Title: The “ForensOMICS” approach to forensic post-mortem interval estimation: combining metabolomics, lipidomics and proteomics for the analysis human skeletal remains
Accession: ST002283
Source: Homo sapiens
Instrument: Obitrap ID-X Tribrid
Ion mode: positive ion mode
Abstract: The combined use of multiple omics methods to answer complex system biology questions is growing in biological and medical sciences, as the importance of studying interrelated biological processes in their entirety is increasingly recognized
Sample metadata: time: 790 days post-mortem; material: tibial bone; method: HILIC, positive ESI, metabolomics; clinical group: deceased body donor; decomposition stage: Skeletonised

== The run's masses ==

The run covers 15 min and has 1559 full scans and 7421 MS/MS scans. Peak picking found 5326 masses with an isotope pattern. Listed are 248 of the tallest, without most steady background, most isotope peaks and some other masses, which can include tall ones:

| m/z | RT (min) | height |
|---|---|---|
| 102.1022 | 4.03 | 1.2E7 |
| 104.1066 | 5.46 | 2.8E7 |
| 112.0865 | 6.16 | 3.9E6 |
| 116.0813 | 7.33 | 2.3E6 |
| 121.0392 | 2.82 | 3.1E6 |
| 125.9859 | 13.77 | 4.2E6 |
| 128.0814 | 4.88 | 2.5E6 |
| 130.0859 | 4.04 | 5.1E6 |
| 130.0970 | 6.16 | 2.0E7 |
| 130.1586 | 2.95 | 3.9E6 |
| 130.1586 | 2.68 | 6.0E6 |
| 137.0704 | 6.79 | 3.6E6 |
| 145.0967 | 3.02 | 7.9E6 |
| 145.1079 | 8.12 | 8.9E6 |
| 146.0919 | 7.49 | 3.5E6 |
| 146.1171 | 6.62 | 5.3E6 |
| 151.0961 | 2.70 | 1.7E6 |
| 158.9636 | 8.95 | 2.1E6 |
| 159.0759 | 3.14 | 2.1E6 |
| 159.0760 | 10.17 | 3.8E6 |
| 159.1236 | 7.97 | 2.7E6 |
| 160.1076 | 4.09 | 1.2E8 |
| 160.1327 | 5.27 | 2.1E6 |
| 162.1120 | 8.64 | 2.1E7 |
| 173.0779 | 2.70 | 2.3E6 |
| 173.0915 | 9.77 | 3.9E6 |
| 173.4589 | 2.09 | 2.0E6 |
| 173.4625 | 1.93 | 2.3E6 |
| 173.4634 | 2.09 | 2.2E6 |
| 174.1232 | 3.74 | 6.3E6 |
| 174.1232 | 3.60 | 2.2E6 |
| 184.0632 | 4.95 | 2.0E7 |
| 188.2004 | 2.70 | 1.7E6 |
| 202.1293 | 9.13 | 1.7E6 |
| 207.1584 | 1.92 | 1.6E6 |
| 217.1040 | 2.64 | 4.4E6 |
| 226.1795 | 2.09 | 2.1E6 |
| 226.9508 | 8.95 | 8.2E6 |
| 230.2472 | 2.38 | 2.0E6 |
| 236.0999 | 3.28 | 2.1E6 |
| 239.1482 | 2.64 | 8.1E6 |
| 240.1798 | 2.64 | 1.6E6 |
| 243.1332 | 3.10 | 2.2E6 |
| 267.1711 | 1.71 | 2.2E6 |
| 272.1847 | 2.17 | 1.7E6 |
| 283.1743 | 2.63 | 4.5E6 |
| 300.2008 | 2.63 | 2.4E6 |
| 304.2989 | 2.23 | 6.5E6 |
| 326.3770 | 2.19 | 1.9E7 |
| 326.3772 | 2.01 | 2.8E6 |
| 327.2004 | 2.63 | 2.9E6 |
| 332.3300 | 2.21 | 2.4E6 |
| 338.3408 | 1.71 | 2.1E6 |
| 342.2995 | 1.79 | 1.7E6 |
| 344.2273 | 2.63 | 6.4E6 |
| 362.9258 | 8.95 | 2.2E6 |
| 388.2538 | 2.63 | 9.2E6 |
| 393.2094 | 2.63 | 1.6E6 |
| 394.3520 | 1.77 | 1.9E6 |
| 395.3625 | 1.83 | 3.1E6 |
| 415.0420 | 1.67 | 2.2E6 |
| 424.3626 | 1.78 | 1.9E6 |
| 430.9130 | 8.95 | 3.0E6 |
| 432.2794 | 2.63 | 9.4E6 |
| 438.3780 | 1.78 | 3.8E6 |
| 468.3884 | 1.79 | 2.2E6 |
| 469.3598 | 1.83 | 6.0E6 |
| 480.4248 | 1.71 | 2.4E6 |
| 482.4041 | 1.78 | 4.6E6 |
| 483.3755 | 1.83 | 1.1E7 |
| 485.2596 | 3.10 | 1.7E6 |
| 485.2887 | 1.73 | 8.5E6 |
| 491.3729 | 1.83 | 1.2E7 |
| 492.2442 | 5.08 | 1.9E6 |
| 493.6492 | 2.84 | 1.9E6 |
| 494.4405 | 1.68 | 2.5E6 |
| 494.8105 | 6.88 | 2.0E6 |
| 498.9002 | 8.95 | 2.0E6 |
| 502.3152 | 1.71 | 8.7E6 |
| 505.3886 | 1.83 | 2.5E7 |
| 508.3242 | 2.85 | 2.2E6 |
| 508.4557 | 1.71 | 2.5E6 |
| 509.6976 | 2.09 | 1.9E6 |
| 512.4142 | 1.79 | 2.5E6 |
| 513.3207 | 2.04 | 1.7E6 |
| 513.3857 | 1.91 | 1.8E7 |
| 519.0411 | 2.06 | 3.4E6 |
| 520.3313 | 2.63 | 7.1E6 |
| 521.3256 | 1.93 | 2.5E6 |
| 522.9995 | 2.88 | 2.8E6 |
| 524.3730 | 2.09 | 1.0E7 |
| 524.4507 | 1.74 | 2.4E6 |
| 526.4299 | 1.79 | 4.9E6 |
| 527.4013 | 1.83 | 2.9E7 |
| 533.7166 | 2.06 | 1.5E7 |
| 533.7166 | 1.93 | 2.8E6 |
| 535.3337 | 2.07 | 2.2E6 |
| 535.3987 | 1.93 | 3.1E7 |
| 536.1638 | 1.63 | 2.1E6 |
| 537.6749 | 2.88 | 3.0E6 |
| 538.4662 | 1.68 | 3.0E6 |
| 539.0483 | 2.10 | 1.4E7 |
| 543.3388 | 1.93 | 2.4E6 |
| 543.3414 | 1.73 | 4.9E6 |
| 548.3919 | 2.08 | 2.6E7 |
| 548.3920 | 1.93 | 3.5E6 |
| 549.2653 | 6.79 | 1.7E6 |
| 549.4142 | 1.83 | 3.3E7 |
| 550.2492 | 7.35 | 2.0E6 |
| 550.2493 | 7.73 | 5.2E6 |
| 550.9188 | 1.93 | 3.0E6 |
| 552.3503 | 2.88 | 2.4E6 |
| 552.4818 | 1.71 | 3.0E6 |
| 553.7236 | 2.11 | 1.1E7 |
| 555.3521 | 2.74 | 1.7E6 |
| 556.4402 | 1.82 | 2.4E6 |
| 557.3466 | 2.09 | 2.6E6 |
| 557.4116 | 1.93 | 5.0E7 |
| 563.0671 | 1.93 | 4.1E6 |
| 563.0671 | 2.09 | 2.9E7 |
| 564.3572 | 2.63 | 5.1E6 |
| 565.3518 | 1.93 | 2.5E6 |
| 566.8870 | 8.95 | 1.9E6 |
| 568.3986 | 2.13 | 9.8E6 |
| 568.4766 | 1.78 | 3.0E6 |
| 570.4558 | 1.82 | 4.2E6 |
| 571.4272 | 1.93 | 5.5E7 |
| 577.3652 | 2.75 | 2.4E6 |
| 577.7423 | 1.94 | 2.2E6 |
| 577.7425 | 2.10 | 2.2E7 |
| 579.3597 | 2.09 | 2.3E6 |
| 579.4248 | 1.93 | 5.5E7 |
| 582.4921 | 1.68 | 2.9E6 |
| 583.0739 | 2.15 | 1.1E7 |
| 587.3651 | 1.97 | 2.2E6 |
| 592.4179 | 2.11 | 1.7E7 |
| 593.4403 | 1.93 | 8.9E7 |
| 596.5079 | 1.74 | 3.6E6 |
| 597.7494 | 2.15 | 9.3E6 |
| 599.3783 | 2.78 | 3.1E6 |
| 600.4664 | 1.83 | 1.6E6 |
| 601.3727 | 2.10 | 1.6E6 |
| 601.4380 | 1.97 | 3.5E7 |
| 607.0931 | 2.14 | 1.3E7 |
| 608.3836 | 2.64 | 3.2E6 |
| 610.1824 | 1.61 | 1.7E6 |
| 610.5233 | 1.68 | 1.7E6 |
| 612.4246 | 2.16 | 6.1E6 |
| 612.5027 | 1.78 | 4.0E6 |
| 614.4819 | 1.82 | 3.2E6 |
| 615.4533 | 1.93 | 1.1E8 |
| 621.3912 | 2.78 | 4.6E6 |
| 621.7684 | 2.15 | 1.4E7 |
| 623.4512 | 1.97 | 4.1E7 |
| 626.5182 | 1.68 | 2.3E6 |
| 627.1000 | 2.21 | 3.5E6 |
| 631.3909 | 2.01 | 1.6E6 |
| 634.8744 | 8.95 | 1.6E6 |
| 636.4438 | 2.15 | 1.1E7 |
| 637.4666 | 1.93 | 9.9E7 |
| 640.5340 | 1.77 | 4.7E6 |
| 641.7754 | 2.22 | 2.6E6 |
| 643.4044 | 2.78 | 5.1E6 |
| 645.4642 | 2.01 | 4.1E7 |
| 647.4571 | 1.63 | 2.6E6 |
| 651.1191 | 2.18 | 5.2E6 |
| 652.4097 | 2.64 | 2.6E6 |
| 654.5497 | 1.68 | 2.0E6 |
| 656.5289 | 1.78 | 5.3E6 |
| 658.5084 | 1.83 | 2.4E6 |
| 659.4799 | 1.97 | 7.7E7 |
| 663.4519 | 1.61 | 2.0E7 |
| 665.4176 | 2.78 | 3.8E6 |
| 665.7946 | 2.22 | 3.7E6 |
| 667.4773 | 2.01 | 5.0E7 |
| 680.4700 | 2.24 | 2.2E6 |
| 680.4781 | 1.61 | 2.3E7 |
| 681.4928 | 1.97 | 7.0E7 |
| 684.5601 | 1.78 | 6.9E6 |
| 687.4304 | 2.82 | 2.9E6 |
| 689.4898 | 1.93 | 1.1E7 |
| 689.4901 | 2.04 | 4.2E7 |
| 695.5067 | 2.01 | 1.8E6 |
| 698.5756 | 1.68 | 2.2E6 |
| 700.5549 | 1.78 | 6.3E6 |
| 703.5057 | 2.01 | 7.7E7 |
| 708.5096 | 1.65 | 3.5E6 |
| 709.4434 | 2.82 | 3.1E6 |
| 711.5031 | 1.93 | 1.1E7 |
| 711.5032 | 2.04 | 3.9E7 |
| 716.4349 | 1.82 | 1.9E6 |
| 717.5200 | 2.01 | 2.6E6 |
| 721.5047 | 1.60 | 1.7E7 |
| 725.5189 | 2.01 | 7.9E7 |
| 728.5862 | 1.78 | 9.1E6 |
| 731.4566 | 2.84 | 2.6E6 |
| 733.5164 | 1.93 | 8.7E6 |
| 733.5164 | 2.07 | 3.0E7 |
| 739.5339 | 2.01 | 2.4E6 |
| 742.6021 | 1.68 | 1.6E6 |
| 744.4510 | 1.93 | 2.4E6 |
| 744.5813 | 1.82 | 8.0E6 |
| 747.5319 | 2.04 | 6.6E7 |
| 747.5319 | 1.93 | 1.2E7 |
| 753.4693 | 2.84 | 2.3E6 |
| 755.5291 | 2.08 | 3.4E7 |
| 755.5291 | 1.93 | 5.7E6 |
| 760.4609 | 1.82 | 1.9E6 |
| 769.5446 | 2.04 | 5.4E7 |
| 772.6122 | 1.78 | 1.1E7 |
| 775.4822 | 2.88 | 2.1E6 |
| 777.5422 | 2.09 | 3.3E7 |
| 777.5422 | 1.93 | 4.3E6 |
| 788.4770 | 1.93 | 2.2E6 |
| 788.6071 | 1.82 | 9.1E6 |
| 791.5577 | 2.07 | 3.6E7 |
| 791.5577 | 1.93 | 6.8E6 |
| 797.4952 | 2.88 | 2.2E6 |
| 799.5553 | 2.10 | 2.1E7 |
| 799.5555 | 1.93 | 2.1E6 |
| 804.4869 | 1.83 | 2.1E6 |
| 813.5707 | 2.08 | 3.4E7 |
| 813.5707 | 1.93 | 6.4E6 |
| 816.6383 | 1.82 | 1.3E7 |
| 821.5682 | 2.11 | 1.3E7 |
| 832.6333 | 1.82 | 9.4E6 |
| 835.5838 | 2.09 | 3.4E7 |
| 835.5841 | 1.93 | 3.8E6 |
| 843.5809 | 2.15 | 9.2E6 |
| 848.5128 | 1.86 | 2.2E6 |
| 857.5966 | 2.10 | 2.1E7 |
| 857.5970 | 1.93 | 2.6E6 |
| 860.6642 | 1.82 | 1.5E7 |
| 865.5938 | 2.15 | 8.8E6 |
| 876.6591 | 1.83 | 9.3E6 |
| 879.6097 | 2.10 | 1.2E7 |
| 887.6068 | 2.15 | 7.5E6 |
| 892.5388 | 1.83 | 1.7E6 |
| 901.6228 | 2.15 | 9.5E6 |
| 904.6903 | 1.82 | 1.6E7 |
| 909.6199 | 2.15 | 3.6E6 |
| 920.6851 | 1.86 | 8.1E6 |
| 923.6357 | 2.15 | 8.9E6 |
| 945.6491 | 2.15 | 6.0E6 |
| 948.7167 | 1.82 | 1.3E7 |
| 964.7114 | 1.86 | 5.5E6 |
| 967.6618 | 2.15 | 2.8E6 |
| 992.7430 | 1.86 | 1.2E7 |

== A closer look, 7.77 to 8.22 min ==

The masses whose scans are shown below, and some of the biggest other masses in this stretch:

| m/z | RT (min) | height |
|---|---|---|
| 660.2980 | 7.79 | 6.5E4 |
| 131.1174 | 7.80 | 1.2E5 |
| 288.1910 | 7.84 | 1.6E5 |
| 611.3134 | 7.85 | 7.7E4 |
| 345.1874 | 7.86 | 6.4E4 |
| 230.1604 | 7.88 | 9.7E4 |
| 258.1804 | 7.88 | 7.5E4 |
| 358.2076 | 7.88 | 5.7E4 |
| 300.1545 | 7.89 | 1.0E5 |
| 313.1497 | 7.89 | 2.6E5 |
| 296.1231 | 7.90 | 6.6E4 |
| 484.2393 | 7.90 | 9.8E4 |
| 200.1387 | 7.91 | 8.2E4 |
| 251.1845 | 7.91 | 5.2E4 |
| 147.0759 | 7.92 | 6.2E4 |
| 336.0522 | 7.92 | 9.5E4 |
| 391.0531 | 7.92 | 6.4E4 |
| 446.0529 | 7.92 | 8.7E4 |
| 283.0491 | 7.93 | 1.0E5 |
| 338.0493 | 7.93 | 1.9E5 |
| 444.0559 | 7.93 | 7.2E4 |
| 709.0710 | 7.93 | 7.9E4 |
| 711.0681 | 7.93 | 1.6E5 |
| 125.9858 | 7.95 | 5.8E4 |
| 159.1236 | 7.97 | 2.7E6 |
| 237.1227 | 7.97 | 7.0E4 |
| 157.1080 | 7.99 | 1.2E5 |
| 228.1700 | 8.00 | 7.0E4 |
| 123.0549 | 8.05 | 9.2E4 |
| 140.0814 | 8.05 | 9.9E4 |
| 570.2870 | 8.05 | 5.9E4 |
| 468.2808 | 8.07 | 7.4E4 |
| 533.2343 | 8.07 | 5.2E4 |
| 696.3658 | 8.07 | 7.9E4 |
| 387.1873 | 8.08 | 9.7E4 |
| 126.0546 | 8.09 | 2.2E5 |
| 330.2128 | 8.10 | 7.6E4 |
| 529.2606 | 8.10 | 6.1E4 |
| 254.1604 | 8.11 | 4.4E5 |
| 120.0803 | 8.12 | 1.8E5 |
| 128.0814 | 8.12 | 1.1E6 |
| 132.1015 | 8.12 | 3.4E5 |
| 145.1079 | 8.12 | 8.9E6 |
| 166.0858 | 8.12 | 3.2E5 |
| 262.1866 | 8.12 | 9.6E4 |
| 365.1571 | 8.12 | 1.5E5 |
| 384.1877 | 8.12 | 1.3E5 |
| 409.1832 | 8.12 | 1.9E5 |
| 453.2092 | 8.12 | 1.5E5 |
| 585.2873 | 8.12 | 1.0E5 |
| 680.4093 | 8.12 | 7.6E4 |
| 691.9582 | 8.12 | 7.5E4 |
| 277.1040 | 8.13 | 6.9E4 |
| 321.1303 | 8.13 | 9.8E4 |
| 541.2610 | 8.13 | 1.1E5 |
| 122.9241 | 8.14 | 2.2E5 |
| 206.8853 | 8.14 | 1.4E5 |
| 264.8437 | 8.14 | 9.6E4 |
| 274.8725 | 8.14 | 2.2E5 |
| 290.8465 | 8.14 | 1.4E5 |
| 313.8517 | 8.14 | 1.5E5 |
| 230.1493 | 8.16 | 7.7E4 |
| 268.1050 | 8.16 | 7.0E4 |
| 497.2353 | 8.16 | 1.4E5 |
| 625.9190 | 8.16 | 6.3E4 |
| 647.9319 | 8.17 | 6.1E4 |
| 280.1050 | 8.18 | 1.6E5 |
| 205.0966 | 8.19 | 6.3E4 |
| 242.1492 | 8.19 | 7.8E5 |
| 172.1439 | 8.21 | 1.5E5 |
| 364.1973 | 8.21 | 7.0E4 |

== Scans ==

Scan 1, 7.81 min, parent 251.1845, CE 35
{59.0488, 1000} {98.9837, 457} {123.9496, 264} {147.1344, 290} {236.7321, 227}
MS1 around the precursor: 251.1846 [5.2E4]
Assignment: Best ion formula, uncertain: C12H27O5+. Some main peaks are unassigned, so the spectrum may be mixed.

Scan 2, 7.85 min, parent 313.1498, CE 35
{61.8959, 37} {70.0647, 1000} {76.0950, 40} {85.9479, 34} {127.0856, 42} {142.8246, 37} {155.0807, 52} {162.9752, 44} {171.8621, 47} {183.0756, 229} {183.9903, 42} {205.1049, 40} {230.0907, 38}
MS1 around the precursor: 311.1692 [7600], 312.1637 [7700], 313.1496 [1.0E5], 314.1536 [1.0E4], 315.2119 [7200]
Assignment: Ion C13H21N4O5+, likely [M+H]+ of C13H20N4O5; structure open. (p = 0.84).
Peaks: 183.0756 C8H11N2O3+; 155.0807 C7H11N2O2+; 127.0856 C6H11N2O+; 70.0647 C4H8N+

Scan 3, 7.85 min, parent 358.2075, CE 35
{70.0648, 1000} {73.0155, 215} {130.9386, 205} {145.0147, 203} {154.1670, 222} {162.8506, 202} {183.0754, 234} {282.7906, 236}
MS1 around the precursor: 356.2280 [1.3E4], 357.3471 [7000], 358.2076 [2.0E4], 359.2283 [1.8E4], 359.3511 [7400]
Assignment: Best ion formula, uncertain: C15H28N5O5+. This scan alone may not settle the call. (p = 0.70).
Peaks: 183.0754 C8H11N2O3+; 70.0648 C4H8N+

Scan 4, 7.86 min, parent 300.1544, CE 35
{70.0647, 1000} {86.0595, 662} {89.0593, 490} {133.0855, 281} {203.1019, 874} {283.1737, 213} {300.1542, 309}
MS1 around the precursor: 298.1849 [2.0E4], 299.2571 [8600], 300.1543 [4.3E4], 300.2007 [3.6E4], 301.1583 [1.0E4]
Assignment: Ion C13H22N3O5+, likely [M+H]+ of C13H21N3O5; structure open. (p = 0.99).
Peaks: 300.1542 precursor; 203.1019 C8H15N2O4+ loss of C5H7NO; 133.0855 C6H13O3+; 89.0593 C4H9O2+; 86.0595 C4H8NO+; 70.0647 C4H8N+

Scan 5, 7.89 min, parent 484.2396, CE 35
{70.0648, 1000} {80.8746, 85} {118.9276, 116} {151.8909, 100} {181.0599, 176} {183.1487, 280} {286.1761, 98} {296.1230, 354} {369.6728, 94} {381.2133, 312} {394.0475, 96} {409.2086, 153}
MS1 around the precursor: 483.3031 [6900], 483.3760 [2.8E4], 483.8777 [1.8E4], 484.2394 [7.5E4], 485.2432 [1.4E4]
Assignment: Ion C21H34N5O8+, likely [M+H]+ of C21H33N5O8; structure open. (p = 0.80).
Peaks: 296.1230 C13H18N3O5+; 183.1487 C10H19N2O+; 181.0599 C8H9N2O3+; 70.0648 C4H8N+

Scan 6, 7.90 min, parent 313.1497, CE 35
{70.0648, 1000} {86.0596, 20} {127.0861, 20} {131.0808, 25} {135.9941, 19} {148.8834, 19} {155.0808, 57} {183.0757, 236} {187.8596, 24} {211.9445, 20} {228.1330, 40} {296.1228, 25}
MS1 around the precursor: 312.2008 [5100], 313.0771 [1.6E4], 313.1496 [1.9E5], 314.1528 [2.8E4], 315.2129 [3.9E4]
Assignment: Ion C13H21N4O5+, likely [M+H]+ of C13H20N4O5; structure open. (p = 0.86).
Peaks: 228.1330 C10H18N3O3+ loss of C3H3NO2; 183.0757 C8H11N2O3+; 155.0808 C7H11N2O2+; 70.0648 C4H8N+

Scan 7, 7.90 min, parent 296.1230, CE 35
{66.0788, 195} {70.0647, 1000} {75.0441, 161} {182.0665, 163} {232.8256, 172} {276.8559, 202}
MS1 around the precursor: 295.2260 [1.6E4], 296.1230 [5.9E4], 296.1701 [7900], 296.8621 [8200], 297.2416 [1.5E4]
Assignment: Best ion formula, uncertain: C13H18N3O5+. (p = 0.51).
Peaks: 75.0441 C3H7O2+; 70.0647 C4H8N+

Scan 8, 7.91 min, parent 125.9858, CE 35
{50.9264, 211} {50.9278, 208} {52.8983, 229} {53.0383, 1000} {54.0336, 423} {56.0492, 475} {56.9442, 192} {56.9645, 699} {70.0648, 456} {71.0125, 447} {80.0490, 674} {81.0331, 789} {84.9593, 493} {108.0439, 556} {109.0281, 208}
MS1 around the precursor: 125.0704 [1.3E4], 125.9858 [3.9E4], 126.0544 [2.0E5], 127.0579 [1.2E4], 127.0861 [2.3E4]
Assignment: Unknown. The spectrum may be mixed.

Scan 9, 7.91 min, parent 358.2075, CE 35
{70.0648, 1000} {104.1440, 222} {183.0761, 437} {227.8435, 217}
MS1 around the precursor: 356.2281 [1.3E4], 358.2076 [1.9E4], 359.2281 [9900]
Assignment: Best ion formula, uncertain: C15H28N5O5+. This scan alone may not settle the call. (p = 0.70).
Peaks: 183.0761 C8H11N2O3+; 70.0648 C4H8N+

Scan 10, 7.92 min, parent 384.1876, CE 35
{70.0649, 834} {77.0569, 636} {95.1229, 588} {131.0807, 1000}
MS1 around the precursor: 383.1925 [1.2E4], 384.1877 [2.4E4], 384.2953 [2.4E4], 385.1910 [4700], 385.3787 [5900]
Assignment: Ion C16H26N5O6+, likely [M+H]+ of C16H25N5O6; structure open. This scan alone may not settle the call. (p = 0.76) The spectrum may be mixed.
Chance of each structure for C16H25N5O6 [M+H]+: CC(NC(=O)C1CCCN1C(=O)CNC(=O)C1CC(O)CN1C=O)C(N)=O (in silico) (0.14); other (0.86)
Peaks: 131.0807 C5H11N2O2+; 70.0649 C4H8N+

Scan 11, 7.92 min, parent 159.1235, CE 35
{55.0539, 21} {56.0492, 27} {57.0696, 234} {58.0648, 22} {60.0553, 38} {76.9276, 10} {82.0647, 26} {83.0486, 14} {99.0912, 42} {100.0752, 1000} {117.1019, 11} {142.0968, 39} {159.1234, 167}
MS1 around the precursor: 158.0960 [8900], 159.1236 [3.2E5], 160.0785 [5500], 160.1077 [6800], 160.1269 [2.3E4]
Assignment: Ion C6H15N4O+, likely [M+H]+ of C6H14N4O; structure open. (p = 0.99).
Peaks: 159.1234 precursor; 100.0752 C5H10NO+ loss of CH5N3; 99.0912 C5H11N2+ loss of CH4N2O; 57.0696 C4H9+

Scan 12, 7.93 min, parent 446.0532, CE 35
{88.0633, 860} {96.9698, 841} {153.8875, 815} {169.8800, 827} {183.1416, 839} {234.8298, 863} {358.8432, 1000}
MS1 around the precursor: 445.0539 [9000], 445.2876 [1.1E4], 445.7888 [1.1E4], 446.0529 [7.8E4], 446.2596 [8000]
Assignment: Likely inorganic or metal-containing ion. (p = 0.65)

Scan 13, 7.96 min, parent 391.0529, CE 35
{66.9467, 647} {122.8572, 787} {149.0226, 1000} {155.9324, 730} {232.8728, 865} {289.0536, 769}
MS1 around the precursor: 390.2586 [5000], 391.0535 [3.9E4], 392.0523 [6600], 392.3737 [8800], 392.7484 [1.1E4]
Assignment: Likely inorganic or metal-containing ion. (p = 0.65)

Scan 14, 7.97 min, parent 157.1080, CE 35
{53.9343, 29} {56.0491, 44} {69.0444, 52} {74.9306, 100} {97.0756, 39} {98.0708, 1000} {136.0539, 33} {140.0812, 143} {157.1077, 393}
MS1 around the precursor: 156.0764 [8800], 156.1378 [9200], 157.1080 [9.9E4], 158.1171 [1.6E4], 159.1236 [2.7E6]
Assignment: The ion is C6H13N4O+. (p = 0.99).
Chance of each structure for C6H12N4O [M+H]+: 3-(4,5-dihydro-1H-imidazol-2-ylamino)propanamide, NC(=O)CCNC1=NCCN1 (0.15); NC(=O)CC1CCN=C(N)N1 (in silico) (0.04); NC(=O)CCN1CCN=C1N (in silico) (0.04); other (0.77)
Peaks: 157.1077 precursor; 140.0812 C6H10N3O+ loss of NH3; 98.0708 C4H8N3+ loss of C2H5NO; 69.0444 C3H5N2+ loss of C3H8N2O; 56.0491 C3H6N+

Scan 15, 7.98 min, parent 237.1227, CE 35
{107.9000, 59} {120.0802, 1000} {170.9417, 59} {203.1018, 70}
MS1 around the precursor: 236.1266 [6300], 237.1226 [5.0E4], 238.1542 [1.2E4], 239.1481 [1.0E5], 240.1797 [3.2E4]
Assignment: Ion C12H17N2O3+, likely [M+H]+ of C12H16N2O3; structure open. (p = 0.86).
Peaks: 120.0802 C8H10N+

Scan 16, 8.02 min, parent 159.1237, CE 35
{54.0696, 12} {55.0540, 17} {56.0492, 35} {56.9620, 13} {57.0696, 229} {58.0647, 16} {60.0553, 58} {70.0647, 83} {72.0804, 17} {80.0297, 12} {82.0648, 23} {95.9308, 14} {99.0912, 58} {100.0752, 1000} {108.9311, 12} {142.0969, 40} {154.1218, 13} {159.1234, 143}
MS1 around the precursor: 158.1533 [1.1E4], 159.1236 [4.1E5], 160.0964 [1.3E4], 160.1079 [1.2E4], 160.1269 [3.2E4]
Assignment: Ion C6H15N4O+, likely [M+H]+ of C6H14N4O; structure open. (p = 0.99).
Peaks: 159.1234 precursor; 100.0752 C5H10NO+ loss of CH5N3; 99.0912 C5H11N2+ loss of CH4N2O; 70.0647 C4H8N+ loss of C2H7N3O; 57.0696 C4H9+

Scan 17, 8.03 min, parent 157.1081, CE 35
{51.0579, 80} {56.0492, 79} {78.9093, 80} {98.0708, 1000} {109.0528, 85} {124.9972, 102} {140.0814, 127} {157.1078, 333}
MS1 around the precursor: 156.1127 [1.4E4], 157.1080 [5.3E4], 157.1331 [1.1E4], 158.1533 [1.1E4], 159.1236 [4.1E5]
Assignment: The ion is C6H13N4O+. (p = 0.99).
Chance of each structure for C6H12N4O [M+H]+: 3-(4,5-dihydro-1H-imidazol-2-ylamino)propanamide, NC(=O)CCNC1=NCCN1 (0.15); NC(=O)CC1CCN=C(N)N1 (in silico) (0.04); NC(=O)CCN1CCN=C1N (in silico) (0.04); other (0.77)
Peaks: 157.1078 precursor; 140.0814 C6H10N3O+ loss of NH3; 98.0708 C4H8N3+ loss of C2H5NO; 56.0492 C3H6N+

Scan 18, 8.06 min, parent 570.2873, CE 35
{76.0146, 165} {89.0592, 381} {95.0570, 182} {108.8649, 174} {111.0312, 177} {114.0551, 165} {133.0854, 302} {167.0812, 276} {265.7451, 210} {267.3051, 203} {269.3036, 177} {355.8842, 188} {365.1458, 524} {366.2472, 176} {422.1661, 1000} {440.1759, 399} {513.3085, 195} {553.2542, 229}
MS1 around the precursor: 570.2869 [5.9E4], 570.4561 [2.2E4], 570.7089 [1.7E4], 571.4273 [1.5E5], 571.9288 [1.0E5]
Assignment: Unassigned.

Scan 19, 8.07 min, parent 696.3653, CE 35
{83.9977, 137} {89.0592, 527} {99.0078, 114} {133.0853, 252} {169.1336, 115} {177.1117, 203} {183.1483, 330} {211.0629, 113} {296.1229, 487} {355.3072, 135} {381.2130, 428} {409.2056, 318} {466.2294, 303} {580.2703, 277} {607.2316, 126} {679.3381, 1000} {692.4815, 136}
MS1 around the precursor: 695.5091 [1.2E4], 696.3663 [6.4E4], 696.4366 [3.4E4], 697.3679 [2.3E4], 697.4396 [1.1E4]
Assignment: Mass differences fit NH3 to 679.3381.

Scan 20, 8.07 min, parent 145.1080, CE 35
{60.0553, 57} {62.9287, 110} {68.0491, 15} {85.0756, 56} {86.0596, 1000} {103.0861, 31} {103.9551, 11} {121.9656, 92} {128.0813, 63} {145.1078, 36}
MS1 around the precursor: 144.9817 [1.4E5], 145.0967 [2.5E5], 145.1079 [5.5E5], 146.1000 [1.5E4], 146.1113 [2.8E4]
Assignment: The ion is C5H13N4O+. (p = 1.00). Class: Carboxylic acids and derivatives.
Peaks: 145.1078 precursor; 128.0813 C5H10N3O+ loss of NH3; 86.0596 C4H8NO+ loss of CH5N3; 85.0756 C4H9N2+ loss of CH4N2O

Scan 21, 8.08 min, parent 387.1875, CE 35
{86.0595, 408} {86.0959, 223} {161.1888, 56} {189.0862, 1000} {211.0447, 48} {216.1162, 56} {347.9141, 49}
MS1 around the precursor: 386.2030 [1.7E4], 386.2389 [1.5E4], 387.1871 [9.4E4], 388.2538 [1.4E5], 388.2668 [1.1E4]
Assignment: Tentative formulas, best first: C19H28N2NaO5+ 0.11.

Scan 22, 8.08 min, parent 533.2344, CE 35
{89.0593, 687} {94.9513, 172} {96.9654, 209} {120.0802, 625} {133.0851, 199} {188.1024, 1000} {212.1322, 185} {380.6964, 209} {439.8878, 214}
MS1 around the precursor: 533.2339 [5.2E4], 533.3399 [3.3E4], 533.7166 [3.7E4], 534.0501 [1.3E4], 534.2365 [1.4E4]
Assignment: No confident match or formula. The spectrum may be mixed.

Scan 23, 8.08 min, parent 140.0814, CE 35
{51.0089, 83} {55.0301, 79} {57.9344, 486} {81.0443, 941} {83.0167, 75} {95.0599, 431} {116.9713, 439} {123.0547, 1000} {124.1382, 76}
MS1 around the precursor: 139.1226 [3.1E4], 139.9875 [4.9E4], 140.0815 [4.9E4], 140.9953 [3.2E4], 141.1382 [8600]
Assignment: Ion C6H10N3O+, likely [M+H]+ of C6H9N3O; structure open. (p = 0.97).
Chance of each structure for C6H9N3O [M+H]+: 3-(1H-imidazol-5-yl)propanamide, NC(=O)CCc1cnc[nH]1 (0.10); other (0.90)
Peaks: 123.0547 C6H7N2O+ loss of NH3; 95.0599 C5H7N2+ loss of CH3NO; 81.0443 C4H5N2+ loss of C2H5NO

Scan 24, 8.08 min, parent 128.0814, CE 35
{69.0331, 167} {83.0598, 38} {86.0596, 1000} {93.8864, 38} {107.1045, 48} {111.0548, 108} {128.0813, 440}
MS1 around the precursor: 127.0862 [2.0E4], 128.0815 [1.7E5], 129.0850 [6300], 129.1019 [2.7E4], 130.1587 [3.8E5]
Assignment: The ion is C5H10N3O+. (p = 1.00).
Peaks: 128.0813 precursor; 111.0548 C5H7N2O+ loss of NH3; 86.0596 C4H8NO+ loss of CH2N2; 69.0331 C4H5O+ loss of CH5N3

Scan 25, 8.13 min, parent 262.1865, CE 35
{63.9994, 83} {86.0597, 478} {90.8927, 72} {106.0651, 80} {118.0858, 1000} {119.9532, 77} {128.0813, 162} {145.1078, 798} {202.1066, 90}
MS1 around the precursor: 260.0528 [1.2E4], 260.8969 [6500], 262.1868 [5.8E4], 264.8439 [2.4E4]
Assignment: Unassigned.

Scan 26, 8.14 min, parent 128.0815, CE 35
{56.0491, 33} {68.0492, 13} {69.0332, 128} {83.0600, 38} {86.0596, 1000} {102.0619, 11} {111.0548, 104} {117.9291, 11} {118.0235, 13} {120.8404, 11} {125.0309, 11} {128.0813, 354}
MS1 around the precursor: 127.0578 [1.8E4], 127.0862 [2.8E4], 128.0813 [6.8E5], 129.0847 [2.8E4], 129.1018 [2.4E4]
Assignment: The ion is C5H10N3O+. (p = 1.00).
Peaks: 128.0813 precursor; 111.0548 C5H7N2O+ loss of NH3; 86.0596 C4H8NO+ loss of CH2N2; 69.0332 C4H5O+ loss of CH5N3

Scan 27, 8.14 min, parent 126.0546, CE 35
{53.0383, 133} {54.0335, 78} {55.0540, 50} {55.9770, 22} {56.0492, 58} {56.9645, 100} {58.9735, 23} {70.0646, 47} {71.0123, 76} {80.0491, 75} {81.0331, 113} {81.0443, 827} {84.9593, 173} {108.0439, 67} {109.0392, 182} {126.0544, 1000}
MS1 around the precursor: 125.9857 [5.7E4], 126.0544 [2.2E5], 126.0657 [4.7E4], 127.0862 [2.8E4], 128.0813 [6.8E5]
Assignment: The ion is C6H8NO2+.

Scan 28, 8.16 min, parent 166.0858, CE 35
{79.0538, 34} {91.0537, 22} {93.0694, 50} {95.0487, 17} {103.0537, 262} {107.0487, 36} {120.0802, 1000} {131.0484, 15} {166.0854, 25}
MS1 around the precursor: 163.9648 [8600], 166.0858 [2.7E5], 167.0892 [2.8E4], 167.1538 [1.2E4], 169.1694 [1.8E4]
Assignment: [M+H]+ of Phenylalanine (C9H11NO2); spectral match. NC(Cc1ccccc1)C(=O)O. Class: Organic acids and derivatives > Carboxylic acids and derivatives.
Peaks: 166.0854 precursor; 120.0802 C8H10N+ loss of CH2O2; 107.0487 C7H7O+ loss of C2H5NO; 103.0537 C8H7+ loss of CH5NO2; 95.0487 C6H7O+ loss of C3H5NO; 93.0694 C7H9+ loss of C2H3NO2; 91.0537 C7H7+ loss of C2H5NO2; 79.0538 C6H7+ loss of C3H5NO2

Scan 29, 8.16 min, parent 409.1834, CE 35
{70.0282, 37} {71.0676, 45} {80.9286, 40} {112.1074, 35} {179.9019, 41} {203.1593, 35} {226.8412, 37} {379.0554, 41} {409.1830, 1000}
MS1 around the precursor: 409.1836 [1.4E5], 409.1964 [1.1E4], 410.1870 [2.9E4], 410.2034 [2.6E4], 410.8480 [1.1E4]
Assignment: The ion is C17H30KN4O5+. This ion alone may not settle the call.

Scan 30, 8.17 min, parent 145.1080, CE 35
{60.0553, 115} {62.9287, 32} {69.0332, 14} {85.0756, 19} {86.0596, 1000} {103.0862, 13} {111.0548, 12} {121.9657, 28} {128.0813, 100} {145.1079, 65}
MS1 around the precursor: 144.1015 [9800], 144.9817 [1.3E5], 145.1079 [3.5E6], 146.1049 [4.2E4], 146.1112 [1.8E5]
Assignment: The ion is C5H13N4O+. (p = 1.00).
Peaks: 145.1079 precursor; 128.0813 C5H10N3O+ loss of NH3; 86.0596 C4H8NO+ loss of CH5N3

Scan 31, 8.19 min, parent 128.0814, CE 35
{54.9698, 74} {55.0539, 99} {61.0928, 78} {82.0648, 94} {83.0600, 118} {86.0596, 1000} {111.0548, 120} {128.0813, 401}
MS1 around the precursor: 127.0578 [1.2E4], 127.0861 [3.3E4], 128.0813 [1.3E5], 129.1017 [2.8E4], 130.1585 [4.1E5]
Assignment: Comes out with scan 30, which has this ion among its fragments, so it may be a piece formed before the scan. Going by this scan only: The ion is C5H10N3O+. (p = 1.00).
Peaks: 128.0813 precursor; 111.0548 C5H7N2O+ loss of NH3; 86.0596 C4H8NO+ loss of CH2N2; 83.0600 C4H7N2+ loss of CH3NO; 55.0539 C4H7+ loss of CH3N3O

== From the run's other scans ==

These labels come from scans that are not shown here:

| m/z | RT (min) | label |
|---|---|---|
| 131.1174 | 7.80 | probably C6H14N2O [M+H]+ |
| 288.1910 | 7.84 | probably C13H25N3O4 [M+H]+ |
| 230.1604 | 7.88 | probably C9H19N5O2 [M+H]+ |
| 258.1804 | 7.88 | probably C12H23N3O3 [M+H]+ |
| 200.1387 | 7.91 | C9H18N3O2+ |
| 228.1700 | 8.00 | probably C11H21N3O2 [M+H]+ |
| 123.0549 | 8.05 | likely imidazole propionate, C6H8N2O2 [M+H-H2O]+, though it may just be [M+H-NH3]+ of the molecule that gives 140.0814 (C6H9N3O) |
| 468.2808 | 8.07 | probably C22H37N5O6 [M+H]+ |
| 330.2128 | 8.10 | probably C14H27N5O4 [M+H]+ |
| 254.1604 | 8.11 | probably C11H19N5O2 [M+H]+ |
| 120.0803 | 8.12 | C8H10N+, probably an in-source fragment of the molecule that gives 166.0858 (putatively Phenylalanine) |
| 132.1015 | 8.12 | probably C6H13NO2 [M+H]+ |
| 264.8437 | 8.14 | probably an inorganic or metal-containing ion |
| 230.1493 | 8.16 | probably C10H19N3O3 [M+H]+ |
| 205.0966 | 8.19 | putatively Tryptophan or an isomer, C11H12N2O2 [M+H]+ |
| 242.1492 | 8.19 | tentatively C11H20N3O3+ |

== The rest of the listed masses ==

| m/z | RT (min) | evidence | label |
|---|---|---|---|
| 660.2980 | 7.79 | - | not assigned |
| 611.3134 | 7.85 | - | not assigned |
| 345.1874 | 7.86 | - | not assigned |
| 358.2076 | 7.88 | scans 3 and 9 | tentatively C15H28N5O5+ |
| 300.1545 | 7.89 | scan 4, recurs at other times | probably C13H21N3O5 [M+H]+ (perhaps background, or a peak's tail) |
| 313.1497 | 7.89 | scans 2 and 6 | probably C13H20N4O5 [M+H]+ |
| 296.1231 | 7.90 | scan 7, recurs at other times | tentatively C13H18N3O5+ (perhaps background, or a peak's tail) |
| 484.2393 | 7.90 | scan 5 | probably C21H33N5O8 [M+H]+ |
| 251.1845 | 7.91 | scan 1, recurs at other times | tentatively C12H27O5+ (the spectrum may be mixed) (perhaps background, or a peak's tail) |
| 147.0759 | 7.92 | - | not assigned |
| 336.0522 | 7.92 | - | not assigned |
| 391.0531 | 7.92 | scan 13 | probably an inorganic or metal-containing ion |
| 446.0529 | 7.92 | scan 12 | probably an inorganic or metal-containing ion |
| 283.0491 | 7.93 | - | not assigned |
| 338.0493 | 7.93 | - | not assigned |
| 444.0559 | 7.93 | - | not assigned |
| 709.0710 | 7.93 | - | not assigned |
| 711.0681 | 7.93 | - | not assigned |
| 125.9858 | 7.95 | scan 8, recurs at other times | not assigned (perhaps background, or a peak's tail) |
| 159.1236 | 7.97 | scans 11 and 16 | probably C6H14N4O [M+H]+ |
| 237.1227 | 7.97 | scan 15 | probably C12H16N2O3 [M+H]+ |
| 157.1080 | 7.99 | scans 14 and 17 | C6H13N4O+ |
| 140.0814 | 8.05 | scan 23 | probably C6H9N3O [M+H]+ |
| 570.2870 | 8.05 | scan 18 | not assigned |
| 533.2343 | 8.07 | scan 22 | not assigned |
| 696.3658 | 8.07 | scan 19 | not assigned |
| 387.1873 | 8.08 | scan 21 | not assigned |
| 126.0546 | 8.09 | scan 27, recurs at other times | probably C6H8NO2+ (perhaps background, or a peak's tail) |
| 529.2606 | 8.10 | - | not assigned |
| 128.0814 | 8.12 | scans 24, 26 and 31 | C5H10N3O+ |
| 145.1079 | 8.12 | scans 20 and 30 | C5H13N4O+ |
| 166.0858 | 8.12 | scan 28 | putatively Phenylalanine, C9H11NO2 [M+H]+ |
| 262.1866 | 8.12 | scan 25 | not assigned |
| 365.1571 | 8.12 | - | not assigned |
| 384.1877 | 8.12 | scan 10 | probably C16H25N5O6 [M+H]+ (the spectrum may be mixed) |
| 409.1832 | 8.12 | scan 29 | probably C17H30KN4O5+ |
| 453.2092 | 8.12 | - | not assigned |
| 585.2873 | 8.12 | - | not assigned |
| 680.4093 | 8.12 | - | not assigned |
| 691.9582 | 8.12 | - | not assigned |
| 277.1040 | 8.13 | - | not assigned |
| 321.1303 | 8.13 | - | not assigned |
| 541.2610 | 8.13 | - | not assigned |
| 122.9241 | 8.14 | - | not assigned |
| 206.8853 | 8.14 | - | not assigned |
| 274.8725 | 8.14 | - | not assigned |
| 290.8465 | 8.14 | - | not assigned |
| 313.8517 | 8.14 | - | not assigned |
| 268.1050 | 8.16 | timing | probably [M+K]+ of the molecule that gives 230.1493 (C10H19N3O3) |
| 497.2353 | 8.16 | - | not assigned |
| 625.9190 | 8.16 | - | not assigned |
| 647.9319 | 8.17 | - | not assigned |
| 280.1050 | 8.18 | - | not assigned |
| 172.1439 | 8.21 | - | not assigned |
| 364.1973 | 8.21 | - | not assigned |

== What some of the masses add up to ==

- At 8.12 min, 2 masses probably come from one molecule, putatively Phenylalanine (C9H11NO2): 166.0858 [M+H]+ and 120.0803 fragment.
- At 8.16 min, 2 masses probably come from one molecule, C10H19N3O3: 230.1493 [M+H]+ and 268.1050 [M+K]+.